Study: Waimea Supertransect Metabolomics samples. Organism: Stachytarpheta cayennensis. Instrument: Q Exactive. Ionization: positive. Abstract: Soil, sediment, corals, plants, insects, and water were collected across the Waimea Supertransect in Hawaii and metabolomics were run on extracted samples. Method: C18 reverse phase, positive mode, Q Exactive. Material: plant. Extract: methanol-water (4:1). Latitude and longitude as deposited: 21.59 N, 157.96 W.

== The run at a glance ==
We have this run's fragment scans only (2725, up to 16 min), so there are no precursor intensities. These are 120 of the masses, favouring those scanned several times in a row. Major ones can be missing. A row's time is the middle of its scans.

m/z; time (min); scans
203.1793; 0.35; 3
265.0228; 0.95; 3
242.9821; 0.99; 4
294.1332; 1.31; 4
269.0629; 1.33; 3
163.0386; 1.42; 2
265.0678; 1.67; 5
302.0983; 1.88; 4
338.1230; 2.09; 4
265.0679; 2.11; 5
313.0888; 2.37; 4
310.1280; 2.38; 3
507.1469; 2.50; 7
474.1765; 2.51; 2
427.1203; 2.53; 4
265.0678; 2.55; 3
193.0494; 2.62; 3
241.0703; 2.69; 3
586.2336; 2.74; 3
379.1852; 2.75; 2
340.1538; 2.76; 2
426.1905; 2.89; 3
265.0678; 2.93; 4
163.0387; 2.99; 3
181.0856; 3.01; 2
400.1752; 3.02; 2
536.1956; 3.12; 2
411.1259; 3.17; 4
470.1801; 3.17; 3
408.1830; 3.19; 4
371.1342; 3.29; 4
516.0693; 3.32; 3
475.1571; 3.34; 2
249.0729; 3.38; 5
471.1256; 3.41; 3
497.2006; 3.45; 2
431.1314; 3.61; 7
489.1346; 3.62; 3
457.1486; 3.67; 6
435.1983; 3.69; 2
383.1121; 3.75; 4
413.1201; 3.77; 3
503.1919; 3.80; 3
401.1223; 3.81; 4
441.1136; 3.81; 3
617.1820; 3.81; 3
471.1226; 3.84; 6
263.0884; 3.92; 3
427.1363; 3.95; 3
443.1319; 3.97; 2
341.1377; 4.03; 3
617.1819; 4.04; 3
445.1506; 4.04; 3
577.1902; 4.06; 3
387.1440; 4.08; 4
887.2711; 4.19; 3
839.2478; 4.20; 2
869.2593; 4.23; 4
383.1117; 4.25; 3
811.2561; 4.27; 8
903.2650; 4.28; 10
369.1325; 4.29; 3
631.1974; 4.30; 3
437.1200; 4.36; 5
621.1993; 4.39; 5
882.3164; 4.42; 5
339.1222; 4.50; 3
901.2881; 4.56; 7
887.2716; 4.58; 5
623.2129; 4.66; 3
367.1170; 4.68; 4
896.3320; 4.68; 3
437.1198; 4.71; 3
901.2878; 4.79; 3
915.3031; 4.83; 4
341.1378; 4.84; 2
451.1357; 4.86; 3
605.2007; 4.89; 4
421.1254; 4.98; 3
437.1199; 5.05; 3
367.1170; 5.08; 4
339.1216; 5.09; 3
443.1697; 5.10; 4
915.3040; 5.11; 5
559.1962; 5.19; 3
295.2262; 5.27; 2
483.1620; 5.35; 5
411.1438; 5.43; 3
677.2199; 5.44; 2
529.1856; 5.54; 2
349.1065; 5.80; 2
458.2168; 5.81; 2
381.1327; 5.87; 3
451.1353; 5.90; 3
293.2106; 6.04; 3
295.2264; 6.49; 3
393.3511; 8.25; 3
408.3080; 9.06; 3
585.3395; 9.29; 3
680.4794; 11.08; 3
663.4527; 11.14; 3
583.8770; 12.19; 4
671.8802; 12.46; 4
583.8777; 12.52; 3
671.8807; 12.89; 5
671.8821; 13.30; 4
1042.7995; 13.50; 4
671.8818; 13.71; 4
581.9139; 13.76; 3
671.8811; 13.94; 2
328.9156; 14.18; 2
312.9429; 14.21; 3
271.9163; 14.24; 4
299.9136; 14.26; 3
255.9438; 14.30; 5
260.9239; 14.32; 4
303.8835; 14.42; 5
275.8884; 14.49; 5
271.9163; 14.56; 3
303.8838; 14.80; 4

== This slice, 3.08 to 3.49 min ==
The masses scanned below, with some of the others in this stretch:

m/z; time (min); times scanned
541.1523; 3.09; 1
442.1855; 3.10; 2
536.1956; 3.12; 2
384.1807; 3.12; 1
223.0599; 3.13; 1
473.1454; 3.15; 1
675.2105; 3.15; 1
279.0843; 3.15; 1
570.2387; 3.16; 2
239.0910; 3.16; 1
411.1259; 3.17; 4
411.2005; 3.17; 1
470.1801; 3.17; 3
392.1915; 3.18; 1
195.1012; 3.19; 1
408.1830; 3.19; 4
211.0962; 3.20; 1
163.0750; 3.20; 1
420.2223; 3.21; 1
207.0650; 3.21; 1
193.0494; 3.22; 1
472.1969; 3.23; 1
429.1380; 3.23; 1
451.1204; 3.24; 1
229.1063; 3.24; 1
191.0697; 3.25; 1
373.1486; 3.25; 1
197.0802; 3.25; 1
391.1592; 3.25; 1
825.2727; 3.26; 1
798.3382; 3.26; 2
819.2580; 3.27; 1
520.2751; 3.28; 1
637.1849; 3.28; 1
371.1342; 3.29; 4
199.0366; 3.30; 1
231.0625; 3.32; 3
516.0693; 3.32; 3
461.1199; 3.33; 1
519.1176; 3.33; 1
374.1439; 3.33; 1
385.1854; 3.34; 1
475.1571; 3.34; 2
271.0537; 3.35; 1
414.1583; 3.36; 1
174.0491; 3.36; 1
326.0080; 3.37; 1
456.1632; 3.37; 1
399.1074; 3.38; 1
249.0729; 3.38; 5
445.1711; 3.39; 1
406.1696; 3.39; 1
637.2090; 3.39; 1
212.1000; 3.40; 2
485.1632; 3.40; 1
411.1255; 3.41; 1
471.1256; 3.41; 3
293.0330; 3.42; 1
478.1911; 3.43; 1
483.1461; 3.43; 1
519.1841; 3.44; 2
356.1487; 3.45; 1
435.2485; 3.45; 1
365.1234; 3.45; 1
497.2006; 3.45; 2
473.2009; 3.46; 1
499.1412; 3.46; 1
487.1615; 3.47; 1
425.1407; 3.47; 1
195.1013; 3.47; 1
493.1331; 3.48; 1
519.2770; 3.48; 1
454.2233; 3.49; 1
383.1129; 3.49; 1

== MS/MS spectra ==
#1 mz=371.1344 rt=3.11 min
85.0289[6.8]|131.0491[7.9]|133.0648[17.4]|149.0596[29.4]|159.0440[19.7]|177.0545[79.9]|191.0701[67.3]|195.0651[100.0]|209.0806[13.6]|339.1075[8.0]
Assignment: Level 3: related to the [M+H]+ ion of Dehydrologanin, COC(=O)C1=COC(OC2OC(CO)C(O)C(O)C2O)C2C(C)C(=O)CC12, with -H2O (-18.0106 Da). 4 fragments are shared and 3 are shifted. That gives C17H23O9+. The link is tentative.
Peaks: 131.0491: C9H7O+; 133.0648: C9H9O+; 149.0596: C9H9O2+; 159.0440: C10H7O2+; 177.0545: C10H9O3+; 191.0701: C11H11O3+; 195.0651: C10H11O4+; 209.0806: C11H13O4+; 339.1075: C16H19O8+ loss of CH4O

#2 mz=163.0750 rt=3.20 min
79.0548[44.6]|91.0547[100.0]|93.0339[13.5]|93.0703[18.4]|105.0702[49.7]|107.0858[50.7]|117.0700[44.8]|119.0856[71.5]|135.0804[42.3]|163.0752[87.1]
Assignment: The ion is C10H11O2+.
Peaks: 79.0548: C6H7+ loss of C4H4O2; 91.0547: C7H7+ loss of C3H4O2; 93.0339: C6H5O+ loss of C4H6O; 93.0703: C7H9+ loss of C3H2O2; 105.0702: C8H9+ loss of C2H2O2; 107.0858: C8H11+ loss of C2O2; 117.0700: C9H9+ loss of CH2O2; 119.0856: C9H11+ loss of CO2; 135.0804: C9H11O+ loss of CO; 163.0752: precursor

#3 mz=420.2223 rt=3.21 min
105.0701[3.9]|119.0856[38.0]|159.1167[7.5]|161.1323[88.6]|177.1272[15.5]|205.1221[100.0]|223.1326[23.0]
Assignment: Likely formula C19H30O9 ([M+NH4]+, ion C19H34NO9+).
Peaks: 119.0856: C9H11+; 159.1167: C12H15+; 161.1323: C12H17+; 177.1272: C12H17O+; 205.1221: C13H17O2+; 223.1326: C13H19O3+

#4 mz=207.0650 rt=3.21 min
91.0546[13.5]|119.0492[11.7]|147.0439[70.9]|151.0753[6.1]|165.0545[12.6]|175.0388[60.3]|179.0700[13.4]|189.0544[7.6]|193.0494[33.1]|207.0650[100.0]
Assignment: The ion is C11H11O4+.
Peaks: 91.0546: C7H7+; 119.0492: C8H7O+ loss of C3H4O3; 147.0439: C9H7O2+ loss of C2H4O2; 151.0753: C9H11O2+ loss of C2O2; 165.0545: C9H9O3+ loss of C2H2O; 175.0388: C10H7O3+ loss of CH4O; 179.0700: C10H11O3+ loss of CO; 189.0544: C11H9O3+ loss of H2O; 193.0494: C10H9O4+ loss of CH2; 207.0650: precursor

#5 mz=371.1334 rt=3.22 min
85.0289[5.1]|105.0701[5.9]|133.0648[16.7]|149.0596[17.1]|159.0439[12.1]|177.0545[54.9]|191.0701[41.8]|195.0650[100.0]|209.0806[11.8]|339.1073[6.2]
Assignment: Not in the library, but it fragments like Dehydrologanin (COC(=O)C1=COC(OC2OC(CO)C(O)C(O)C2O)C2C(C)C(=O)CC12) offset by -18.0106 = -H2O. 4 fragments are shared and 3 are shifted. That gives C17H23O9+. Reads as water lost: an anhydro form, or an in-source dehydration ion of the same compound. Treat the relationship as a lead only.
Peaks: 133.0648: C9H9O+; 149.0596: C9H9O2+; 159.0439: C10H7O2+; 177.0545: C10H9O3+; 191.0701: C11H11O3+; 195.0650: C10H11O4+; 209.0806: C11H13O4+; 339.1073: C16H19O8+ loss of CH4O

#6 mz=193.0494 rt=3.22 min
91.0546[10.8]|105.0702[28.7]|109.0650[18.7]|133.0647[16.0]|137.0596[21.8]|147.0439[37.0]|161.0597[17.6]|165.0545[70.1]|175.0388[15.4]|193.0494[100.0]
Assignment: The ion is C10H9O4+. May be an in-source fragment.
Peaks: 91.0546: C7H7+; 105.0702: C8H9+ loss of C2O4; 109.0650: C7H9O+ loss of C3O3; 137.0596: C8H9O2+ loss of C2O2; 147.0439: C9H7O2+ loss of CH2O2; 165.0545: C9H9O3+ loss of CO; 175.0388: C10H7O3+ loss of H2O; 193.0494: precursor

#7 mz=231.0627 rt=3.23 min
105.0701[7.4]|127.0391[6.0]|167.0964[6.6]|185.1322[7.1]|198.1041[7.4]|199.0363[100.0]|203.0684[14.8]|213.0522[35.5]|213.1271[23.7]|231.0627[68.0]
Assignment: Likely formula C11H12O4 ([M+Na]+, ion C11H12NaO4+). This scan alone may not settle the call.
Peaks: 105.0701: C8H9+; 127.0391: C6H7O3+; 199.0363: C10H8NaO3+ loss of CH4O; 203.0684: C10H12NaO3+ loss of CO; 213.0522: C11H10NaO3+ loss of H2O; 231.0627: precursor

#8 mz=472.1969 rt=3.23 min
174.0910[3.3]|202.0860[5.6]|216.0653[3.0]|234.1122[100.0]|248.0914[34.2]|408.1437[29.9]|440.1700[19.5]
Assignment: Tentative formulas, best first: C25H30NO8+, score 0.38. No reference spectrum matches.

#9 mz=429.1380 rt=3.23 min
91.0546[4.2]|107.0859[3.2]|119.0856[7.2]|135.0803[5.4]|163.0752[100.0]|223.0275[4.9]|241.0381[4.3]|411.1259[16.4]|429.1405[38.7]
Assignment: Small ions: 135.0803 C9H11O+, 119.0856 C9H11+. No confident formula. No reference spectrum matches.

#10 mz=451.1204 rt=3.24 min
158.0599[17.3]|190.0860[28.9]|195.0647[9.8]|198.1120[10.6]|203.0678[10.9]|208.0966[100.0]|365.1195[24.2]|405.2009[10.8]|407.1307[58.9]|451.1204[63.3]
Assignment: Best ion formula, uncertain: C19H24NaO11+. This ion alone may not settle the call.

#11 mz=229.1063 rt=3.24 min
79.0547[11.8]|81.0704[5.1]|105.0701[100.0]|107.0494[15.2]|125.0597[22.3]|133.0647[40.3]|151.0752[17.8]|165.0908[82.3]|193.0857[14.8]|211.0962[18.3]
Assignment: Likely formula C11H16O5 ([M+H]+, ion C11H17O5+).
Peaks: 79.0547: C6H7+; 81.0704: C6H9+; 105.0701: C8H9+; 107.0494: C7H7O+; 125.0597: C7H9O2+; 133.0647: C9H9O+; 151.0752: C9H11O2+ loss of C2H6O3; 165.0908: C10H13O2+ loss of CH2O2 + H2O; 193.0857: C11H13O3+ loss of 2 H2O; 211.0962: C11H15O4+ loss of H2O
Ranked candidates for C11H16O5 [M+H]+: COC(=O)C1C(O)CCC2C(C)OC(=O)C21 (0.08); COC(=O)C1COC(=O)C2C(C)C(O)CC12 (0.04); none of these (0.88)

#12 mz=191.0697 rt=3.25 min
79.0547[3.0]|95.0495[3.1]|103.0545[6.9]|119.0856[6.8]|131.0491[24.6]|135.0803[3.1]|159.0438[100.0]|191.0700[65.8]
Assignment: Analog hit: Sinapyl alcohol | COc1cc(C=CCO)cc(OC)c1O | [M+H-H2O]+ | delta -2.0157 | -H2. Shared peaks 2, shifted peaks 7. That gives C11H11O3+. Treat the relationship as a lead only.
Peaks: 79.0547: C6H7+; 95.0495: C6H7O+ loss of C5H4O2; 103.0545: C8H7+ loss of C3H4O3; 119.0856: C9H11+ loss of C2O3; 131.0491: C9H7O+ loss of C2H4O2; 135.0803: C9H11O+ loss of C2O2; 159.0438: C10H7O2+ loss of CH4O; 191.0700: precursor

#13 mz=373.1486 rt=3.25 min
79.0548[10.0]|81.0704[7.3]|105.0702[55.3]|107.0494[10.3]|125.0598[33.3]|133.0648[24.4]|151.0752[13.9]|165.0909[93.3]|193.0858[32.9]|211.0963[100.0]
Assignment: Likely formula C17H24O9 ([M+H]+, ion C17H25O9+).
Peaks: 79.0548: C6H7+; 81.0704: C6H9+; 105.0702: C8H9+; 107.0494: C7H7O+; 125.0598: C7H9O2+; 133.0648: C9H9O+; 151.0752: C9H11O2+; 165.0909: C10H13O2+; 193.0858: C11H13O3+; 211.0963: C11H15O4+

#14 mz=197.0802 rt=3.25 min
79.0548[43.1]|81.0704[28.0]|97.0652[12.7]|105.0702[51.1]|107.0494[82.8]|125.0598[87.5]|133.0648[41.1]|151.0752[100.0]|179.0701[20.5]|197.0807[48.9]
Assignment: Likely formula C10H12O4 ([M+H]+, ion C10H13O4+).
Peaks: 79.0548: C6H7+; 81.0704: C6H9+; 97.0652: C6H9O+; 105.0702: C8H9+ loss of C2H4O4; 107.0494: C7H7O+ loss of C3H6O3; 125.0598: C7H9O2+ loss of C3H4O2; 133.0648: C9H9O+ loss of CH2O2 + H2O; 151.0752: C9H11O2+ loss of CH2O2; 179.0701: C10H11O3+ loss of H2O; 197.0807: precursor

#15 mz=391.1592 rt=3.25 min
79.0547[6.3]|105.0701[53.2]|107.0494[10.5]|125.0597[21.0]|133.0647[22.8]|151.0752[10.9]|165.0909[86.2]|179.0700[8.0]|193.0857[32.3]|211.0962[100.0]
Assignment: Likely formula C17H26O10 ([M+H]+, ion C17H27O10+). Likely class: Prenol lipids.
Peaks: 79.0547: C6H7+; 105.0701: C8H9+; 107.0494: C7H7O+; 125.0597: C7H9O2+; 133.0647: C9H9O+; 151.0752: C9H11O2+; 165.0909: C10H13O2+; 179.0700: C10H11O3+; 193.0857: C11H13O3+; 211.0962: C11H15O4+
Ranked candidates for C17H26O10 [M+H]+: Mussaenoside, COC(=O)C1=COC(OC2OC(CO)C(O)C(O)C2O)C2C1CCC2(C)O (0.17); COC(=O)C1COC(OC2OC(CO)C(O)C(O)C2O)C2C(CO)=CCC12 (0.08); COC(=O)C1COC(=O)C2C(C)CC(OC3OC(CO)C(O)C(O)C3O)C12 (0.05); COC(=O)C1=COC(OCC2OC(O)C(O)C(O)C2O)C2C1CCC2(C)O (0.05); none of these (0.65)

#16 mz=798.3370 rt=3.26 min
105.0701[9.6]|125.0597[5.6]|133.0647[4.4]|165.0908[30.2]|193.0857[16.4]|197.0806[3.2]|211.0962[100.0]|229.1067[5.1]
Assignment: Appears at about the same time as scan 15, and together they fit one molecule, C17H26O10, as [M+H]+ there and [2M+NH4]+ here. Going by this scan only: Best ion formula, uncertain: C32H57NNaO20+. This ion alone may not settle the call.
Peaks: 105.0701: C8H9+; 125.0597: C7H9O2+; 133.0647: C9H9O+; 165.0908: C10H13O2+; 193.0857: C11H13O3+; 211.0962: C11H15O4+; 229.1067: C11H17O5+

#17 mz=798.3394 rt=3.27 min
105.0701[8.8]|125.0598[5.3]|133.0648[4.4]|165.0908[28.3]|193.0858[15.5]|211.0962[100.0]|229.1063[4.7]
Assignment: Appears at about the same time as scan 15, and the two masses fit one molecule, C17H26O10, as [M+H]+ there and [2M+NH4]+ here. Going by this scan only: Small ions: 125.0598 C7H9O2+, 105.0701 C8H9+. No confident formula. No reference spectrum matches.

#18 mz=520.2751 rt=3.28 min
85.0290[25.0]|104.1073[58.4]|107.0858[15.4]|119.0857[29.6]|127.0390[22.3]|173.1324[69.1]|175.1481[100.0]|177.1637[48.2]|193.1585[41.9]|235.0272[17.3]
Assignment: The ion is C24H42NO11+.
Peaks: 85.0290: C4H5O2+; 107.0858: C8H11+; 119.0857: C9H11+; 127.0390: C6H7O3+; 173.1324: C13H17+; 175.1481: C13H19+; 177.1637: C13H21+; 193.1585: C13H21O+

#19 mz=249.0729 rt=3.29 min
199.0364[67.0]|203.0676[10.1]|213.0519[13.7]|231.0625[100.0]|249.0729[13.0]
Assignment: Tentatively Genipin, COC(=O)C1=COC(O)C2C(CO)=CCC12 (C11H14O5, [M+Na]+). Likely class: Prenol lipids.
Peaks: 203.0676: C10H12NaO3+ loss of CH2O2; 231.0625: C11H12NaO4+ loss of H2O; 249.0729: precursor
Ranked candidates for C11H14O5 [M+Na]+: Genipin, COC(=O)C1=COC(O)C2C(CO)=CCC12 (0.58); COC(=O)C1=C2CCC(C)=C2C(O)OC1O (0.07); none of these (0.35)

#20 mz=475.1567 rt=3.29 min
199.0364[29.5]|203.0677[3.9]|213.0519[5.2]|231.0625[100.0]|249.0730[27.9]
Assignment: Elutes with scan 19, and the two masses fit one molecule, C11H14O5, as [M+Na]+ there and [2M+Na]+ here. That would make the ion C22H28NaO10+.
Peaks: 199.0364: C10H8NaO3+; 213.0519: C11H10NaO3+; 231.0625: C11H12NaO4+; 249.0730: C11H14NaO5+

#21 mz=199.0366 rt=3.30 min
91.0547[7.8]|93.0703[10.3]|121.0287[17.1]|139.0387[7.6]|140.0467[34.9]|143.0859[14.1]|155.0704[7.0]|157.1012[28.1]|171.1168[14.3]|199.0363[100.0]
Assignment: The ion is C10H8NaO3+. This ion alone may not settle the call.

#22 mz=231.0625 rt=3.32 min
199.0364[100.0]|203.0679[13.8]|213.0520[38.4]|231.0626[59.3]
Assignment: Best ion formula, uncertain: C11H12NaO4+.
Peaks: 199.0364: C10H8NaO3+ loss of CH4O; 203.0679: C10H12NaO3+ loss of CO; 213.0520: C11H10NaO3+ loss of H2O; 231.0626: precursor

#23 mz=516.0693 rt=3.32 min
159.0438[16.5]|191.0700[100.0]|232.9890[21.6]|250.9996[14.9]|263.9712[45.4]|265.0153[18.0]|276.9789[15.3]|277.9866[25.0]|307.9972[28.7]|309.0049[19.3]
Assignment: Likely metal adduct ion.

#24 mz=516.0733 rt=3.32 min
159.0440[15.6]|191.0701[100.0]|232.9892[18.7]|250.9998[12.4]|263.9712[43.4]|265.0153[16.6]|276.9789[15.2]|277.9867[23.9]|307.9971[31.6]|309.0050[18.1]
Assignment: Likely metal adduct ion.

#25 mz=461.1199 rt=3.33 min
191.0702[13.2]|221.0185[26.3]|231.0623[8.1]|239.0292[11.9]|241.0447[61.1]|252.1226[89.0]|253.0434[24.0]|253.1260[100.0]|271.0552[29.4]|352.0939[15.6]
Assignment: No confident formula. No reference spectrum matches.

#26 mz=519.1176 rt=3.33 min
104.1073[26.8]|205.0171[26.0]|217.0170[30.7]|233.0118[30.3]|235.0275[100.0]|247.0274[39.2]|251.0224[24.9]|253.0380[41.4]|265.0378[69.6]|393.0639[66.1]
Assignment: Small ions: 104.1073 C5H14NO+. Often a marker: 104.1073 (choline); isomers are possible. Tentative formulas, best first: C22H23N4O9S+, score 0.29. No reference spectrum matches.

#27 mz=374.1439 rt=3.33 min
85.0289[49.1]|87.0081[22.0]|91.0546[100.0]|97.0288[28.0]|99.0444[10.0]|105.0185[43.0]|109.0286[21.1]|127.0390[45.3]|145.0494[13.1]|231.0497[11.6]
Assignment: [M+NH4]+ of C16H20O9; a weak lead is O=C(O)CC(=O)OCC1OC(OCc2ccccc2)C(O)C(O)C1O or something close to it. Likely class: Organooxygen compounds.
Peaks: 85.0289: C4H5O2+; 87.0081: C3H3O3+; 91.0546: C7H7+; 97.0288: C5H5O2+; 99.0444: C5H7O2+; 105.0185: C3H5O4+; 109.0286: C6H5O2+; 127.0390: C6H7O3+; 145.0494: C6H9O4+; 231.0497: C9H11O7+

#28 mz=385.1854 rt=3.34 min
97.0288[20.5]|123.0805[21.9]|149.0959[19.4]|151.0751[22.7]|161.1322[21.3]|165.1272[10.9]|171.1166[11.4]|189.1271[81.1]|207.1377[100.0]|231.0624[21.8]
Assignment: Likely formula C19H28O8 ([M+H]+, ion C19H29O8+).
Peaks: 97.0288: C5H5O2+; 123.0805: C8H11O+; 149.0959: C10H13O+; 151.0751: C9H11O2+; 161.1322: C12H17+; 165.1272: C11H17O+; 171.1166: C13H15+; 189.1271: C13H17O+; 207.1377: C13H19O2+

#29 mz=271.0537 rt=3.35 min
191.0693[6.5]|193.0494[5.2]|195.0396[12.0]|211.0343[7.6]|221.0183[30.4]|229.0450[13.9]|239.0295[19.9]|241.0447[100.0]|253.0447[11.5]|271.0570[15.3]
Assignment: Likely metal adduct ion.

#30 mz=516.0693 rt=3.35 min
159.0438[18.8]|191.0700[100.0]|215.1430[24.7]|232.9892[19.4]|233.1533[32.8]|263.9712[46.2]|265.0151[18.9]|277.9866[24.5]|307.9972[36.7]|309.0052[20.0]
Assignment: Likely metal adduct ion.

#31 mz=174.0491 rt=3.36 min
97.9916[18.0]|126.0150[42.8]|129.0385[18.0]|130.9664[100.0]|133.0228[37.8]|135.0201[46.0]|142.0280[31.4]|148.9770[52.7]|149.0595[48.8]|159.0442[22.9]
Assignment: No confident formula. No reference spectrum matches.

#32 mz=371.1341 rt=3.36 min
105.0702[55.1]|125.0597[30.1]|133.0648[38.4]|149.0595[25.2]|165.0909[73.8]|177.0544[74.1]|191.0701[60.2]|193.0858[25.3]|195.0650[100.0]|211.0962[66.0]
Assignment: The ion is C17H23O9+.
Peaks: 105.0702: C8H9+; 125.0597: C7H9O2+; 133.0648: C9H9O+; 149.0595: C9H9O2+; 165.0909: C10H13O2+; 177.0544: C10H9O3+; 191.0701: C11H11O3+; 193.0858: C11H13O3+; 195.0650: C10H11O4+; 211.0962: C11H15O4+
Ranked candidates: Verbenalin, COC(=O)C1=COC(OC2OC(CO)C(O)C(O)C2O)C2C(C)CC(=O)C12 as [M+H-H2O]+ (0.17); COC(=O)C1=COC(OC2OC3COC(C3O)C2O)C2C(C)C(=O)CC12 as [M+H]+ (0.04); none of these (0.79)

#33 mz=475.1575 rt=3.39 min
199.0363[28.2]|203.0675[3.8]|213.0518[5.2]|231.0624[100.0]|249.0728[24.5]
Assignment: Comes out with scan 19, and together they fit one molecule, C11H14O5, as [M+Na]+ there and [2M+Na]+ here. That would make the ion C22H28NaO10+.
Peaks: 199.0363: C10H8NaO3+; 213.0518: C11H10NaO3+; 231.0624: C11H12NaO4+; 249.0728: C11H14NaO5+

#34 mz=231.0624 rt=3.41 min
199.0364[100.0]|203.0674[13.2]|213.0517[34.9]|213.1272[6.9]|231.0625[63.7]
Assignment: Best ion formula, uncertain: C11H12NaO4+.
Peaks: 199.0364: C10H8NaO3+ loss of CH4O; 203.0674: C10H12NaO3+ loss of CO; 213.0517: C11H10NaO3+ loss of H2O; 231.0625: precursor

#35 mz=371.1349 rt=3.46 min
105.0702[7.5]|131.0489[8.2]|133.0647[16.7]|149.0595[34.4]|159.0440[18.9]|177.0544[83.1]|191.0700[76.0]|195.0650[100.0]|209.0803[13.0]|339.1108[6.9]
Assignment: The ion is C17H23O9+.
Peaks: 105.0702: C8H9+; 131.0489: C9H7O+; 133.0647: C9H9O+; 149.0595: C9H9O2+; 159.0440: C10H7O2+; 177.0544: C10H9O3+; 191.0700: C11H11O3+; 195.0650: C10H11O4+; 209.0803: C11H13O4+

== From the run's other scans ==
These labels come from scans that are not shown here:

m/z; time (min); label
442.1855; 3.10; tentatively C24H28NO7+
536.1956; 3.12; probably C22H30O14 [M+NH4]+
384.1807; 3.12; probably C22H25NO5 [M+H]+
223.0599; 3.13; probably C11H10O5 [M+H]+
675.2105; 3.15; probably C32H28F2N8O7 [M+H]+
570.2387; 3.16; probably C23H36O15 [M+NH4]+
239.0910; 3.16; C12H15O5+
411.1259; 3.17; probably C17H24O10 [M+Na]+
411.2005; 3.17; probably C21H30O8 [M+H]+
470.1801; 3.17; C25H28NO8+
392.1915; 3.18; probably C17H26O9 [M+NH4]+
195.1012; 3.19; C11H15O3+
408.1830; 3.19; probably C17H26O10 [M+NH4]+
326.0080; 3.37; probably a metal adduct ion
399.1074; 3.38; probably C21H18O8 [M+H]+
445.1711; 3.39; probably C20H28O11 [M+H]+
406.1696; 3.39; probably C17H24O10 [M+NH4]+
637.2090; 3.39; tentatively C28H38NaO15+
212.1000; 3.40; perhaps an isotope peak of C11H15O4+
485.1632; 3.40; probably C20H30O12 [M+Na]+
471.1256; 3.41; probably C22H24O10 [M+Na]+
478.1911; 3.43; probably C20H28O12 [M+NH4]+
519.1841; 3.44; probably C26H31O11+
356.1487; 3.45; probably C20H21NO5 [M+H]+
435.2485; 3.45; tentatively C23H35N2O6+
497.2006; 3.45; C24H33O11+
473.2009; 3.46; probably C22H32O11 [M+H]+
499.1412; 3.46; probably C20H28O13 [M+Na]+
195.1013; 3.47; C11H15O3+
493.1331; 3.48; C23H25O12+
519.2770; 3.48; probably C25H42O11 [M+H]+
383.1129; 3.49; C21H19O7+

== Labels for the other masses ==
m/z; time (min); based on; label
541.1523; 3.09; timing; probably [M+Na]+ of the molecule that gives 536.1956 (C22H30O14)
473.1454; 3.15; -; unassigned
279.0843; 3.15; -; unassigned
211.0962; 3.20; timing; probably [M+H-H2O]+ of the molecule that gives 229.1063 (C11H16O5)
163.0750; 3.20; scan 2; C10H11O2+
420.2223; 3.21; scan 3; probably C19H30O9 [M+NH4]+
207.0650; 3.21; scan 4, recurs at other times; C11H11O4+ (perhaps background, or a peak's tail)
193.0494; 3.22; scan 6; C10H9O4+
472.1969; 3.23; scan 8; unassigned
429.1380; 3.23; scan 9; unassigned
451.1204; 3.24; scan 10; tentatively C19H24NaO11+
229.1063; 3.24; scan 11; probably C11H16O5 [M+H]+
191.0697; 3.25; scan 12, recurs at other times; C11H11O3+ (perhaps background, or a peak's tail)
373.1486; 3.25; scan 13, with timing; probably [M+H-H2O]+ of the molecule that gives 391.1592 (C17H26O10)
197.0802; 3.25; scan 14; probably C10H12O4 [M+H]+
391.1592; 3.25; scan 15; probably C17H26O10 [M+H]+
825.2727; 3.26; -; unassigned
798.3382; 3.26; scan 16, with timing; tentatively C32H57NNaO20+, though it may just be [2M+NH4]+ of the molecule that gives 391.1592 (C17H26O10)
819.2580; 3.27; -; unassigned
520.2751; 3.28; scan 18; C24H42NO11+
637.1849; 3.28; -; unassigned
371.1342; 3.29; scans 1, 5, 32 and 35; C17H23O9+
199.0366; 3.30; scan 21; probably C10H8NaO3+
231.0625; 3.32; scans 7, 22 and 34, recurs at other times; probably C11H12O4 [M+Na]+ (perhaps background, or a peak's tail)
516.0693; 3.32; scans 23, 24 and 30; probably a metal adduct ion
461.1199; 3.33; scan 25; unassigned
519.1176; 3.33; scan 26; unassigned
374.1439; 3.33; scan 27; tentatively O=C(O)CC(=O)OCC1OC(OCc2ccccc2)C(O)C(O)C1O or an isomer, C16H20O9 [M+NH4]+
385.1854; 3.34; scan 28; probably C19H28O8 [M+H]+
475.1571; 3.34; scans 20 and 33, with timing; probably [2M+Na]+ of the molecule that gives 249.0729 (tentatively Genipin)
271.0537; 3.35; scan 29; probably a metal adduct ion
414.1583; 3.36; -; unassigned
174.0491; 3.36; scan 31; unassigned
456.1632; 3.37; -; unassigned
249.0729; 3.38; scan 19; tentatively Genipin, C11H14O5 [M+Na]+
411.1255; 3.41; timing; probably [M+Na]+ of the molecule that gives 406.1696 (C17H24O10)
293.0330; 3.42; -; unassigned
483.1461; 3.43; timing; probably [M+Na]+ of the molecule that gives 478.1911 (C20H28O12)
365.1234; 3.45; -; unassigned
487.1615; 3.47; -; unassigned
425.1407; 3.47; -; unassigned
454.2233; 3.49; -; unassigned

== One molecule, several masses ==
- At 3.12 min, 2 masses probably come from one molecule, C22H30O14: 536.1956 [M+NH4]+ and 541.1523 [M+Na]+.
- At 3.24 min, 2 masses probably come from one molecule, C11H16O5: 229.1063 [M+H]+ and 211.0962 [M+H-H2O]+.
- At 3.25 min, 2 masses probably come from one molecule, C17H26O10: 391.1592 [M+H]+ and 373.1486 [M+H-H2O]+.
- At 3.38 min, 2 masses probably come from one molecule, tentatively Genipin (C11H14O5): 249.0729 [M+Na]+ and 475.1571 [2M+Na]+.
- At 3.39 min, 2 masses probably come from one molecule, C17H24O10: 406.1696 [M+NH4]+ and 411.1255 [M+Na]+.
- At 3.43 min, 2 masses probably come from one molecule, C20H28O12: 478.1911 [M+NH4]+ and 483.1461 [M+Na]+.